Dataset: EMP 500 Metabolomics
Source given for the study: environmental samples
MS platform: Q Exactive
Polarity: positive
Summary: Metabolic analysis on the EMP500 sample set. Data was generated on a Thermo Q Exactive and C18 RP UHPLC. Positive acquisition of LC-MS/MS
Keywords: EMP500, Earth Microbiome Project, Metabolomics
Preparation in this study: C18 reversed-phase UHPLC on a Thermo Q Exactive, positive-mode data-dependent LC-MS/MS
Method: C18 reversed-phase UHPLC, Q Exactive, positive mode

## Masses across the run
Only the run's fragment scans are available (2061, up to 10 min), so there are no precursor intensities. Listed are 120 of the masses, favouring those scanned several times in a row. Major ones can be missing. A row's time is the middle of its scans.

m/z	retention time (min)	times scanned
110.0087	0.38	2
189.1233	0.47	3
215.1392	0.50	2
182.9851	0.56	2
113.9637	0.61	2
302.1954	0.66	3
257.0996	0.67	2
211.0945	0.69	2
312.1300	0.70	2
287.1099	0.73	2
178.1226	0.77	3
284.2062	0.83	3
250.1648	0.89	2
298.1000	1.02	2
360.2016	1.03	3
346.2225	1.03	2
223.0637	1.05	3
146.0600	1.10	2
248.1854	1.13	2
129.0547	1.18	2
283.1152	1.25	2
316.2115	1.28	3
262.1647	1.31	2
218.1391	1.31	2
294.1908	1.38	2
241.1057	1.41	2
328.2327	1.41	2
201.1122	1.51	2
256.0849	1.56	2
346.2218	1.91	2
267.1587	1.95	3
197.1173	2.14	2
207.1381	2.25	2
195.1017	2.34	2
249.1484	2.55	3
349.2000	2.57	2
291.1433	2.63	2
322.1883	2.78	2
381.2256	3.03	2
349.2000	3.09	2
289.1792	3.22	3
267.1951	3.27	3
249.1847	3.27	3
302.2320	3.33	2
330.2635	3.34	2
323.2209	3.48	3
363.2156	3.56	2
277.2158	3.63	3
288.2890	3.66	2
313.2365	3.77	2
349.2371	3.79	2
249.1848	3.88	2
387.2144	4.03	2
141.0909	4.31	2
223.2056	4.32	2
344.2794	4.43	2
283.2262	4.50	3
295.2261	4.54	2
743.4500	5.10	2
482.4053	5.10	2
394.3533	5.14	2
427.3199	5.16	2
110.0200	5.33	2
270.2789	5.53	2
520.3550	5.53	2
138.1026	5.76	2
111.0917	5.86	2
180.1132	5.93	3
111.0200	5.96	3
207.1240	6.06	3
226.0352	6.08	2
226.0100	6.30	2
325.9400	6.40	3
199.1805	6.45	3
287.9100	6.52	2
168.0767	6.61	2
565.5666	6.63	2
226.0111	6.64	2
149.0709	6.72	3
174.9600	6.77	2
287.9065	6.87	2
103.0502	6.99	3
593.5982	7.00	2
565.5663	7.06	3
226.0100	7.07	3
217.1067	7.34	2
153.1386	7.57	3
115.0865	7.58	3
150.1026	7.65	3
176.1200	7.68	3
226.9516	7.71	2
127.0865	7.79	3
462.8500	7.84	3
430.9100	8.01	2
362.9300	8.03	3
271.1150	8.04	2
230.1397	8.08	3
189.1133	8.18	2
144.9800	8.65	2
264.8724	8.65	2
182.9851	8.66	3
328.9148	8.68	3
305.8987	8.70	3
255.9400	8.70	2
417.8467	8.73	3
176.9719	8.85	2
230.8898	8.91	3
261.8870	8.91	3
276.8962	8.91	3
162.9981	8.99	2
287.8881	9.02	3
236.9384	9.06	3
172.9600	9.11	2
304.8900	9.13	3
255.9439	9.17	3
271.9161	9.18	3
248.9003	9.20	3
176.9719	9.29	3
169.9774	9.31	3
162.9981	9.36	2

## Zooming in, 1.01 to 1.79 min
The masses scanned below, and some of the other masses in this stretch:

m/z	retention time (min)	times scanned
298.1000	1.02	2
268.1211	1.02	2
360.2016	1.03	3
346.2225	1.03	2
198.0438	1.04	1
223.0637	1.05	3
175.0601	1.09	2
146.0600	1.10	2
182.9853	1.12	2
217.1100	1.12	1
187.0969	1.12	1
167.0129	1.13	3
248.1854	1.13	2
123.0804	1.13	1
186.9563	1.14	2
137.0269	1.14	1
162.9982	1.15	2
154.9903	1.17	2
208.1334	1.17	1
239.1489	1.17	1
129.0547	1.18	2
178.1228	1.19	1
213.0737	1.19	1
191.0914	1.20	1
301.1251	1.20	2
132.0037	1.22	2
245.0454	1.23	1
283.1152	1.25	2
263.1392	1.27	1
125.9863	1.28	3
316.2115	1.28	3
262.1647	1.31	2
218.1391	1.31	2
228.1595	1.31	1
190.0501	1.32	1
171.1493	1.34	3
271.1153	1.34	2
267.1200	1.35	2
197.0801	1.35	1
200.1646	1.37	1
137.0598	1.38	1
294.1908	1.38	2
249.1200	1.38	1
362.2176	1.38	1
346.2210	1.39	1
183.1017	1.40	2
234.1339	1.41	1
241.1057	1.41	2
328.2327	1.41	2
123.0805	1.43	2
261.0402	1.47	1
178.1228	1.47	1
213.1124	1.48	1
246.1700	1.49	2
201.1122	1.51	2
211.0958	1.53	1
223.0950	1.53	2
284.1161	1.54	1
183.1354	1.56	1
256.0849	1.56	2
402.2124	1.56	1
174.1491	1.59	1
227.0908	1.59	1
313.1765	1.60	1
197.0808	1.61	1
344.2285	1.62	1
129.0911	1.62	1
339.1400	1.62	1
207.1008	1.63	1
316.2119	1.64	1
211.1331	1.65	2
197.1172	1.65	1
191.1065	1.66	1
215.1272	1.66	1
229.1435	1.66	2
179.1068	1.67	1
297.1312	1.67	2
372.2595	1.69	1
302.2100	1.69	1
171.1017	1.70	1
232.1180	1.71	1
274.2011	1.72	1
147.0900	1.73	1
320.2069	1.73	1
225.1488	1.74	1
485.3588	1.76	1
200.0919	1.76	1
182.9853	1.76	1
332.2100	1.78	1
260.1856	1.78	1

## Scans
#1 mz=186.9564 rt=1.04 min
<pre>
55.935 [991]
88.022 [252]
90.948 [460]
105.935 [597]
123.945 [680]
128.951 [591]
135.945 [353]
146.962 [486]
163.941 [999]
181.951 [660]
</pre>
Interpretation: Likely inorganic or metal-containing ion.

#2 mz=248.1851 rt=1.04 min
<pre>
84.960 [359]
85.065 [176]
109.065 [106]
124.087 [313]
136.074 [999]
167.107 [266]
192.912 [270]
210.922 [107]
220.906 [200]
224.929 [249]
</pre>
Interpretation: Tentative composition C12H26NO4+.
Fragment ions: 85.065 C5H9O+; 109.065 C7H9O+; 167.107 C10H15O2+

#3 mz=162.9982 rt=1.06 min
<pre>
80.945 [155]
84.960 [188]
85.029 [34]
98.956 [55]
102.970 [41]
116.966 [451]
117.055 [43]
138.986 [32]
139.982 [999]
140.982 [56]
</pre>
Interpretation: Likely inorganic or metal-containing ion. This scan alone may not settle the call.

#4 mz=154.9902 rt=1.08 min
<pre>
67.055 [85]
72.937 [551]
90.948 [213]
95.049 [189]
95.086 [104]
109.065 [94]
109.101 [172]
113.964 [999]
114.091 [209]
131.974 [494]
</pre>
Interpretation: Likely inorganic or metal-containing ion.

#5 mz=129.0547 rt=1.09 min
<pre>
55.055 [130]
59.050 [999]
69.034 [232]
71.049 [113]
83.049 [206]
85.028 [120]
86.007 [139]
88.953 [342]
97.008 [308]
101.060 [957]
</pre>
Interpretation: Ion C6H9O3+, likely [M+H]+ of C6H8O3; structure open.
Fragment ions: 55.055 C4H7+ (C2H2O3 lost); 59.050 C3H7O+ (C3H2O2 lost); 69.034 C4H5O+ (C2H4O2 lost); 71.049 C4H7O+ (C2H2O2 lost); 83.049 C5H7O+ (CH2O2 lost); 85.028 C4H5O2+ (C2H4O lost); 101.060 C5H9O2+ (CO lost)
Structure candidates for C6H8O3 [M+H]+, most likely first: 4-methoxy-2-methyl-2H-furan-5-one, COC1=CC(C)OC1=O 0.08; COC1=C(C)OCC1=O (in silico) 0.06; other 0.86

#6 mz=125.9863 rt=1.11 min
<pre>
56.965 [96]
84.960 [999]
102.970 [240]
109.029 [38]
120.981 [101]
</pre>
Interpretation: Probably not a sample metabolite as such: calcium adduct ion, CaC3H4NO2+.

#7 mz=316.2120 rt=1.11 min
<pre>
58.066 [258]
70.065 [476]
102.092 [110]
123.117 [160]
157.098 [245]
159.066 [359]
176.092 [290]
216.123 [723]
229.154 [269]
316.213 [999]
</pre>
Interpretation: Tentative composition C16H30NO5+.
Fragment ions: 58.066 C3H8N+; 70.065 C4H8N+; 102.092 C5H12NO+; 123.117 C9H15+; 159.066 C7H11O4+; 176.092 C7H14NO4+; 216.123 C10H18NO4+; 316.213 C16H30NO5+ precursor
Structure candidates for C16H29NO5 [M+H]+, most likely first: COC(=O)CCC(=O)OCCN1C(C)(C)CC(O)CC1(C)C 0.38; C=C(CC(=O)OC)OOCCN1C(C)(C)CC(O)CC1(C)C 0.16; other 0.46

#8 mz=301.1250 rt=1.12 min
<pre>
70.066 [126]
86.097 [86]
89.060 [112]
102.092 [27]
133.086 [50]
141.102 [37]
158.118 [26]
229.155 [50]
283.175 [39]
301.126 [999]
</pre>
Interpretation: By mass alone: 133.086 C6H13O3+, 89.060 C4H9O2+, 86.097 C5H12N+, 70.066 C4H8N+. Formula candidates: C9H21N2O9+ 0.08.

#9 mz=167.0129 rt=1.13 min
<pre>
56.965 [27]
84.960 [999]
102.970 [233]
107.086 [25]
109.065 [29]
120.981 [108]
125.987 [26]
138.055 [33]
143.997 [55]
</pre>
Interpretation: Likely inorganic or metal-containing ion.

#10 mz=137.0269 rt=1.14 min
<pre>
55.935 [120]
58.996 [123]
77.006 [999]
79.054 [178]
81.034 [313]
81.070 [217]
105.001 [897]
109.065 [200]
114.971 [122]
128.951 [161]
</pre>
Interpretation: Ion C4H9O3S+, likely [M+H]+ of C4H8O3S; structure open.
Fragment ions: 58.996 C2H3S+ (C2H6O3 lost); 77.006 C2H5OS+ (C2H4O2 lost); 105.001 C3H5O2S+ (CH4O lost)

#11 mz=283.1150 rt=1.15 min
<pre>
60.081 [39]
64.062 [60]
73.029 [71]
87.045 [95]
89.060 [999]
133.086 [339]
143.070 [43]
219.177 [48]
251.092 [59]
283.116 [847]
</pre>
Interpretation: Tentative composition C12H20NaO6+. This scan alone may not settle the call.
Fragment ions: 73.029 C3H5O2+; 87.045 C4H7O2+; 89.060 C4H9O2+; 133.086 C6H13O3+; 143.070 C7H11O3+; 283.116 C12H20NaO6+ precursor

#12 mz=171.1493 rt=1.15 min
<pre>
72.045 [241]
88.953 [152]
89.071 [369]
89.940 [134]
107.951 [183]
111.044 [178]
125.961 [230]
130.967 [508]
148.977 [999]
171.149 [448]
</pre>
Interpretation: Tentative composition C9H19N2O+. Some main peaks are unassigned, so the spectrum may be mixed.

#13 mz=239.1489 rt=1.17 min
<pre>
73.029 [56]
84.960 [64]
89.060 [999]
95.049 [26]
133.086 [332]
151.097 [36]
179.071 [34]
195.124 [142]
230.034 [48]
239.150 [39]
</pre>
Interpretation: [M+H]+ of C10H22O6, probably pentaethylene glycol, OCCOCCOCCOCCOCCO.
Fragment ions: 73.029 C3H5O2+; 89.060 C4H9O2+; 133.086 C6H13O3+; 195.124 C8H19O5+ (C2H4O lost); 239.150 C10H23O6+ precursor
Structure candidates for C10H22O6 [M+H]+, most likely first: pentaethylene glycol, OCCOCCOCCOCCOCCO 0.86; other 0.14

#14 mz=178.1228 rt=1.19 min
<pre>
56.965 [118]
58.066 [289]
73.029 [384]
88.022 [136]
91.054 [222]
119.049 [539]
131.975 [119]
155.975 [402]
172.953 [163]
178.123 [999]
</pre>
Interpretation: Tentative composition C11H16NO+.

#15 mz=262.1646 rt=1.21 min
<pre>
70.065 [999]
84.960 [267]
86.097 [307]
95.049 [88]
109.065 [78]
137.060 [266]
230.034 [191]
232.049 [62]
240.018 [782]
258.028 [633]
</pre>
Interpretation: Tentative composition C12H24NO5+. Some main peaks are unassigned, so the spectrum may be mixed.

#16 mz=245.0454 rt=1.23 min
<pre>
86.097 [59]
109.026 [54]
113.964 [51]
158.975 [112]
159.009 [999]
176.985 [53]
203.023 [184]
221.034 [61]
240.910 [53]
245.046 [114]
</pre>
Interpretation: Ion C8H14NaO5S+, likely [M+Na]+ of C8H14O5S; structure open. This ion alone may not settle the call.
Fragment ions: 109.026 C4H6NaO2+; 159.009 C4H8NaO3S+ (C4H6O2 lost); 245.046 C8H14NaO5S+ precursor

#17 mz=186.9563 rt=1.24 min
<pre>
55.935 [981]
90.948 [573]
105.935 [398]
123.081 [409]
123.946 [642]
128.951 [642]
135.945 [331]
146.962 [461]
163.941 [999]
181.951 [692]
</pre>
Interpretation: Likely inorganic or metal-containing ion.

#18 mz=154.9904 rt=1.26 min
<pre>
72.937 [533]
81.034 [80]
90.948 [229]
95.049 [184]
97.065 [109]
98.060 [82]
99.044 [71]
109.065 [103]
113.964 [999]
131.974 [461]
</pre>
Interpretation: Likely inorganic or metal-containing ion.

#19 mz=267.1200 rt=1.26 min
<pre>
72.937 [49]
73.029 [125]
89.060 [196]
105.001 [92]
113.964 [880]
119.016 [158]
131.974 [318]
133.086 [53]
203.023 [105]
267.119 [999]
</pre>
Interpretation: By mass alone: 133.086 C6H13O3+, 89.060 C4H9O2+, 73.029 C3H5O2+.

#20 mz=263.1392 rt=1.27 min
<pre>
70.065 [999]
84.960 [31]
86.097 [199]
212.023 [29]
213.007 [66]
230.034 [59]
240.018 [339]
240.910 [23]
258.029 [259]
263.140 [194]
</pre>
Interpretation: [M+H]+ of C14H18N2O3; a weak lead is Prolylyphenylalanine, O=C(O)C(Cc1ccccc1)NC(=O)C1CCCN1 or something close to it.
Fragment ions: 70.065 C4H8N+; 86.097 C5H12N+; 263.140 C14H19N2O3+ precursor

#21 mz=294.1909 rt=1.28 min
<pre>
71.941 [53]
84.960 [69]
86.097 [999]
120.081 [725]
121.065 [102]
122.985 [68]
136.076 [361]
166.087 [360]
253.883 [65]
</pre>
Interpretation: Tentative composition C13H28NO6+. This ion alone may not settle the call.
Fragment ions: 86.097 C5H12N+; 120.081 C8H10N+; 121.065 C8H9O+; 136.076 C8H10NO+

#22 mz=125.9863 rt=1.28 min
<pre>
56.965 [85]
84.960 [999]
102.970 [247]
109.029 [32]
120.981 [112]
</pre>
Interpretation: Probably not a sample metabolite as such: calcium adduct ion, CaC3H4NO2+.

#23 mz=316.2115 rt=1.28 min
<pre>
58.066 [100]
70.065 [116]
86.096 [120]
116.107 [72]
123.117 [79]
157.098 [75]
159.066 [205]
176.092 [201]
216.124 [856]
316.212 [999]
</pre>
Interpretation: [M+H]+ of C16H29NO5; best candidate, uncertain: COC(=O)CCC(=O)OCCN1C(C)(C)CC(O)CC1(C)C.
Fragment ions: 58.066 C3H8N+; 70.065 C4H8N+; 86.096 C5H12N+; 116.107 C6H14NO+; 123.117 C9H15+; 159.066 C7H11O4+; 176.092 C7H14NO4+; 216.124 C10H18NO4+; 316.212 C16H30NO5+ precursor
Structure candidates for C16H29NO5 [M+H]+, most likely first: COC(=O)CCC(=O)OCCN1C(C)(C)CC(O)CC1(C)C 0.62; C=C(CC(=O)OC)OOCCN1C(C)(C)CC(O)CC1(C)C 0.06; COC(=O)CCC(=O)OCCN1C(C)(C)CCC(O)C1(C)C 0.03; other 0.29

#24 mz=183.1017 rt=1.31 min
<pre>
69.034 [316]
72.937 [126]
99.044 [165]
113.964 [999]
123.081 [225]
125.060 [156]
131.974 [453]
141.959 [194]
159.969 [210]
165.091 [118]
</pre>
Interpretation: Ion C10H15O3+, likely [M+H]+ of C10H14O3; structure open. Some main peaks are unassigned, so the spectrum may be mixed.

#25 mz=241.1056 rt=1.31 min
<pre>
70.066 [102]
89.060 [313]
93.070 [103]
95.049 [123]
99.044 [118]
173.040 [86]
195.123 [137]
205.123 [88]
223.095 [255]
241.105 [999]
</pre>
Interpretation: Precursor loses H2O to 223.095. By mass alone: 95.049 C6H7O+, 93.070 C7H9+, 89.060 C4H9O2+, 70.066 C4H8N+.

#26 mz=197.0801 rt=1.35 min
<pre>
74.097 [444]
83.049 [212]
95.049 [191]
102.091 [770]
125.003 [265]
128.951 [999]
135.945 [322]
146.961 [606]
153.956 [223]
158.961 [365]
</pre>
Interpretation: Tentative composition C10H13O4+. This scan alone may not settle the call. Some main peaks are unassigned, so the spectrum may be mixed.

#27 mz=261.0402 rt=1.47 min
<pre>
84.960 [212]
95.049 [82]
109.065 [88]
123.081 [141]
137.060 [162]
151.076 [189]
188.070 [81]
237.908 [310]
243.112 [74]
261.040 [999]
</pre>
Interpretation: Unknown.

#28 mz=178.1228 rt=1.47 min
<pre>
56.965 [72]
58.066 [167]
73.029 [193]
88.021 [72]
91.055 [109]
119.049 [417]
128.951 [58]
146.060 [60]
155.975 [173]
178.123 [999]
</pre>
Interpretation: Tentative composition C11H16NO+.
Fragment ions: 58.066 C3H8N+; 91.055 C7H7+ (C4H9NO lost); 119.049 C8H7O+ (C3H9N lost); 178.123 C11H16NO+ precursor
Structure candidates for C11H16NO [M]+, most likely first: trimethyl(phenacyl)azanium, C[N+](C)(C)CC(=O)c1ccccc1 0.17; (2-formylphenyl)methyl-trimethylazanium, C[N+](C)(C)Cc1ccccc1C=O 0.15; (3-formylphenyl)methyl-trimethylazanium, C[N+](C)(C)Cc1cccc(C=O)c1 0.03; other 0.65

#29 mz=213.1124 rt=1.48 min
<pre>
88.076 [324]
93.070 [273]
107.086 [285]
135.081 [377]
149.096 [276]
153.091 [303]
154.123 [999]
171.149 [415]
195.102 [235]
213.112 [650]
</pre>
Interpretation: Ion C11H17O4+, likely [M+H]+ of C11H16O4; structure open.
Fragment ions: 93.070 C7H9+; 107.086 C8H11+; 135.081 C9H11O+ (C2H6O3 lost); 149.096 C10H13O+ (CH2O2 + H2O lost); 153.091 C9H13O2+ (C2H4O2 lost); 195.102 C11H15O3+ (H2O lost); 213.112 C11H17O4+ precursor

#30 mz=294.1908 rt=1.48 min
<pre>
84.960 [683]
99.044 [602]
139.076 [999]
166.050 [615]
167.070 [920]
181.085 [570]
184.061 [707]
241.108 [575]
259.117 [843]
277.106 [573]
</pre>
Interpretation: Ion formula C13H28NO6+; adduct and structure open. This scan alone may not settle the call.

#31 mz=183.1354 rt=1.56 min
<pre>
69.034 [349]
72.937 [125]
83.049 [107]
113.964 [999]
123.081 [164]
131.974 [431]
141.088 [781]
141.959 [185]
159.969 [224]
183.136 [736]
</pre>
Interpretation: Precursor loses C3H6 to 141.088.

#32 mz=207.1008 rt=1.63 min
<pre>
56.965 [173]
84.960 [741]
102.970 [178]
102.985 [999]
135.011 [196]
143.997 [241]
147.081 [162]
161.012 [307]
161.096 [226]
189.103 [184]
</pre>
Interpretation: Ion formula C12H15O3+; adduct and structure open. This scan alone may not settle the call. Some main peaks are unassigned, so the spectrum may be mixed.

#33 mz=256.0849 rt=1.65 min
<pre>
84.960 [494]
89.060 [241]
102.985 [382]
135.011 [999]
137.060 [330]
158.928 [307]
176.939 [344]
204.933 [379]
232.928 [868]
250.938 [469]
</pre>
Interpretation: By mass alone: 89.060 C4H9O2+.

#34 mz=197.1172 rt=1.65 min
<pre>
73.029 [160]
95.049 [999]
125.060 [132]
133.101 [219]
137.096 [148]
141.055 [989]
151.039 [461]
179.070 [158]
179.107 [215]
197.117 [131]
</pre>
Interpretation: Ion formula C11H17O3+; adduct and structure open.
Fragment ions: 73.029 C3H5O2+; 95.049 C6H7O+; 125.060 C7H9O2+ (C4H8O lost); 133.101 C10H13+ (CH2O2 + H2O lost); 137.096 C9H13O+ (C2H4O2 lost); 141.055 C7H9O3+ (C4H8 lost); 179.107 C11H15O2+ (H2O lost); 197.117 C11H17O3+ precursor

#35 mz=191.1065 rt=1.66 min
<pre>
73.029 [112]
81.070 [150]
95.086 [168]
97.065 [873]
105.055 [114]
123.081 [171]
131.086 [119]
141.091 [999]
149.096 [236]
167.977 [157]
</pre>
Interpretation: Ion formula C12H15O2+; adduct and structure open.
Fragment ions: 73.029 C3H5O2+; 81.070 C6H9+; 95.086 C7H11+ (C5H4O2 lost); 97.065 C6H9O+ (C6H6O lost); 123.081 C8H11O+ (C4H4O lost); 131.086 C10H11+ (C2H4O2 lost); 141.091 C8H13O2+ (C4H2 lost); 149.096 C10H13O+ (C2H2O lost)
Structure candidates for C12H14O2 [M+H]+, most likely first: 3-tricyclo[5.2.1.02,6]deca-4,8-dienyl acetate, CC(=O)OC1C=CC2C3C=CC(C3)C12 0.07; dodeca-3,5,7,9-tetraene-2,11-dione, CC(=O)C=CC=CC=CC=CC(C)=O 0.03; other 0.90

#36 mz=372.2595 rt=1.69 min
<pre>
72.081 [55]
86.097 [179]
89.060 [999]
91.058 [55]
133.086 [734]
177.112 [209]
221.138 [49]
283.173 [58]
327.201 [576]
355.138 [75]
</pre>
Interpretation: Ion C16H38NO8+, likely [M+NH4]+ of C16H34O8; structure open.
Fragment ions: 89.060 C4H9O2+; 133.086 C6H13O3+; 177.112 C8H17O4+; 327.201 C14H31O8+ (C2H7N lost)
Structure candidates for C16H34O8 [M+NH4]+, most likely first: CCOCCOCCOCCOCCOCCOCCOCCO 0.20; other 0.80

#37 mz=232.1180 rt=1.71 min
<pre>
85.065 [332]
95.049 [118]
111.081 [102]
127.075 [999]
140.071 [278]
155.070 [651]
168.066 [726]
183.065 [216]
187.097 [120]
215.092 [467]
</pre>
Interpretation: Ion formula C10H18NO5+; adduct and structure open.
Fragment ions: 85.065 C5H9O+; 95.049 C6H7O+; 111.081 C7H11O+; 127.075 C7H11O2+; 155.070 C8H11O3+ (C2H7NO2 lost); 168.066 C8H10NO3+; 183.065 C9H11O4+; 187.097 C9H15O4+ (CH3NO lost); 215.092 C10H15O5+ (NH3 lost)

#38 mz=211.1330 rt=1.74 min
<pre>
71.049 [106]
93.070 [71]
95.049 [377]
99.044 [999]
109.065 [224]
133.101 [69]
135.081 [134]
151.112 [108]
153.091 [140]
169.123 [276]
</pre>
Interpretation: Ion formula C12H19O3+; adduct and structure open.
Fragment ions: 71.049 C4H7O+; 93.070 C7H9+; 95.049 C6H7O+; 99.044 C5H7O2+; 109.065 C7H9O+; 133.101 C10H13+ (C2H6O3 lost); 135.081 C9H11O+ (C3H8O2 lost); 151.112 C10H15O+ (C2H4O2 lost); 153.091 C9H13O2+ (C3H6O lost); 169.123 C10H17O2+ (C2H2O lost)

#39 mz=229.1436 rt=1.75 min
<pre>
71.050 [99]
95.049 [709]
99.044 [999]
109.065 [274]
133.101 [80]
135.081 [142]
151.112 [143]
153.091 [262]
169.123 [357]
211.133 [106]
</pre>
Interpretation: Ion C12H21O4+, likely [M+H]+ of C12H20O4; structure open.
Fragment ions: 71.050 C4H7O+; 95.049 C6H7O+; 99.044 C5H7O2+; 109.065 C7H9O+; 133.101 C10H13+; 135.081 C9H11O+; 151.112 C10H15O+ (C2H6O3 lost); 153.091 C9H13O2+ (C3H8O2 lost); 169.123 C10H17O2+ (C2H4O2 lost); 211.133 C12H19O3+ (H2O lost)

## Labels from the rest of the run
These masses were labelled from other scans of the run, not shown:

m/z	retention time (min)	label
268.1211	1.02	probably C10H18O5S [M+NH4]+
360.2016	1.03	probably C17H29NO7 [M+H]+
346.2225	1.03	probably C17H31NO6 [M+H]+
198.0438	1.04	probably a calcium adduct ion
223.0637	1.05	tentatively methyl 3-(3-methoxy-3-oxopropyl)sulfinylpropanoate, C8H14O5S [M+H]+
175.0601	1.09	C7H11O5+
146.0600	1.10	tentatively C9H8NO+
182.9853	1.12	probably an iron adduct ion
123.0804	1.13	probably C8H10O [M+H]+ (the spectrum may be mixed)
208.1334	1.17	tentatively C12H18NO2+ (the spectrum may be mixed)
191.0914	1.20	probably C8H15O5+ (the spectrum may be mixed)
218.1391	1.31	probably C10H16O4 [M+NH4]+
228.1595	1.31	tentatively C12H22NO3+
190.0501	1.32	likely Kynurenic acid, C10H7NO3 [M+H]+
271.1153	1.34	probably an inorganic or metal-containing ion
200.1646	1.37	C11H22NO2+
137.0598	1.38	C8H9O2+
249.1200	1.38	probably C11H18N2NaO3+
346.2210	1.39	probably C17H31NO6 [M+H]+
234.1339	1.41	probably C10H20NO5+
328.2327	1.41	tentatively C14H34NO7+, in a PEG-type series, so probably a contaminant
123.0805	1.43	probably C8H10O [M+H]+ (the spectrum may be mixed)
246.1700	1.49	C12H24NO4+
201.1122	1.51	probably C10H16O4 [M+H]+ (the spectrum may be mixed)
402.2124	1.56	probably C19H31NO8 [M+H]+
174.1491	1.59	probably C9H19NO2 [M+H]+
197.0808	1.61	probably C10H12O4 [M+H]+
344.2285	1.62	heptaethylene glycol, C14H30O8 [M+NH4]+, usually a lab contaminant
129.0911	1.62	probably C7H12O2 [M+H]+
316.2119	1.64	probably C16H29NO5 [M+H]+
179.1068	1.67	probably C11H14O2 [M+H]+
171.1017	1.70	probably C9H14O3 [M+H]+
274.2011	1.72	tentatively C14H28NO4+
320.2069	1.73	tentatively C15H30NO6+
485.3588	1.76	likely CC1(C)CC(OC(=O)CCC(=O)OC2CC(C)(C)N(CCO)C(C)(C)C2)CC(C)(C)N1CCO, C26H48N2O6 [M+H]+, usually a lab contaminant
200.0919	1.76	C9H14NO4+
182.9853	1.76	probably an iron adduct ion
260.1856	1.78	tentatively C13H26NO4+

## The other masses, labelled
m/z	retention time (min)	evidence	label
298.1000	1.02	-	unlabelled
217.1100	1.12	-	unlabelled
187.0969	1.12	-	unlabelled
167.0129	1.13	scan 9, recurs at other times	probably an inorganic or metal-containing ion (perhaps background, or a peak's tail)
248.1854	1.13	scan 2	tentatively C12H26NO4+
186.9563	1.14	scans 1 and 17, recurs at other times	probably an inorganic or metal-containing ion (perhaps background, or a peak's tail)
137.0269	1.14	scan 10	probably C4H8O3S [M+H]+
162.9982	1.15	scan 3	probably an inorganic or metal-containing ion
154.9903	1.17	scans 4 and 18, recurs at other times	probably an inorganic or metal-containing ion (perhaps background, or a peak's tail)
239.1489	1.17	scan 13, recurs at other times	likely pentaethylene glycol, C10H22O6 [M+H]+, usually a lab contaminant (perhaps background, or a peak's tail)
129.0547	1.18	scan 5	probably C6H8O3 [M+H]+
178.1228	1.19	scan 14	tentatively C11H16NO+
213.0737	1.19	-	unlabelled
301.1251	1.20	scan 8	unlabelled
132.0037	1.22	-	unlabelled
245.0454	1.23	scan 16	probably C8H14O5S [M+Na]+
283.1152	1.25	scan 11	tentatively C12H20NaO6+
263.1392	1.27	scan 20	tentatively Prolylyphenylalanine or an isomer, C14H18N2O3 [M+H]+
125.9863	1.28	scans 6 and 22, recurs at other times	probably a calcium adduct ion (perhaps background, or a peak's tail)
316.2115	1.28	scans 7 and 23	tentatively COC(=O)CCC(=O)OCCN1C(C)(C)CC(O)CC1(C)C, C16H29NO5 [M+H]+, usually a lab contaminant
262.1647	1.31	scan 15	tentatively C12H24NO5+ (the spectrum may be mixed)
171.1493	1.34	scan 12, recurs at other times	tentatively C9H19N2O+ (the spectrum may be mixed) (perhaps background, or a peak's tail)
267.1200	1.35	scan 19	unlabelled
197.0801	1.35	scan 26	tentatively C10H13O4+ (the spectrum may be mixed)
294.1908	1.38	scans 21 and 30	tentatively C13H28NO6+
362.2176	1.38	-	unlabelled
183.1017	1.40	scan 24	probably C10H14O3 [M+H]+ (the spectrum may be mixed)
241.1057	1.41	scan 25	unlabelled
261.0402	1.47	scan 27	unlabelled
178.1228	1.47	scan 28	tentatively C11H16NO+
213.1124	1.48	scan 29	probably C11H16O4 [M+H]+
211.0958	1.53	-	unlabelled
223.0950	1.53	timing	probably [M+Na]+ of the molecule that gives 201.1122 (C10H16O4)
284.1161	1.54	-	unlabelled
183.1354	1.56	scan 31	unlabelled
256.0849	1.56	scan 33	unlabelled
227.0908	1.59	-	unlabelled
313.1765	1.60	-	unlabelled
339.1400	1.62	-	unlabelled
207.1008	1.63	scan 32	probably C12H15O3+ (the spectrum may be mixed)
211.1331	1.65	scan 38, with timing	probably [M+H-H2O]+ of the molecule that gives 229.1435 (C12H20O4)
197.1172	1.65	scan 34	C11H17O3+
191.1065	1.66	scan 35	C12H15O2+
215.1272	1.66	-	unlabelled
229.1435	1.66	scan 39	probably C12H20O4 [M+H]+
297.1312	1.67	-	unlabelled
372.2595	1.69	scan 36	probably C16H34O8 [M+NH4]+, in a PEG-type series, so probably a contaminant
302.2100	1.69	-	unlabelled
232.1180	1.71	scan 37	C10H18NO5+
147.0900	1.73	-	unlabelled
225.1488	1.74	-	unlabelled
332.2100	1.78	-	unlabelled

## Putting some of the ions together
- At 1.51 min, 2 masses probably come from one molecule, C10H16O4: 201.1122 [M+H]+ and 223.0950 [M+Na]+.
- At 1.66 min, 2 masses probably come from one molecule, C12H20O4: 229.1435 [M+H]+ and 211.1331 [M+H-H2O]+.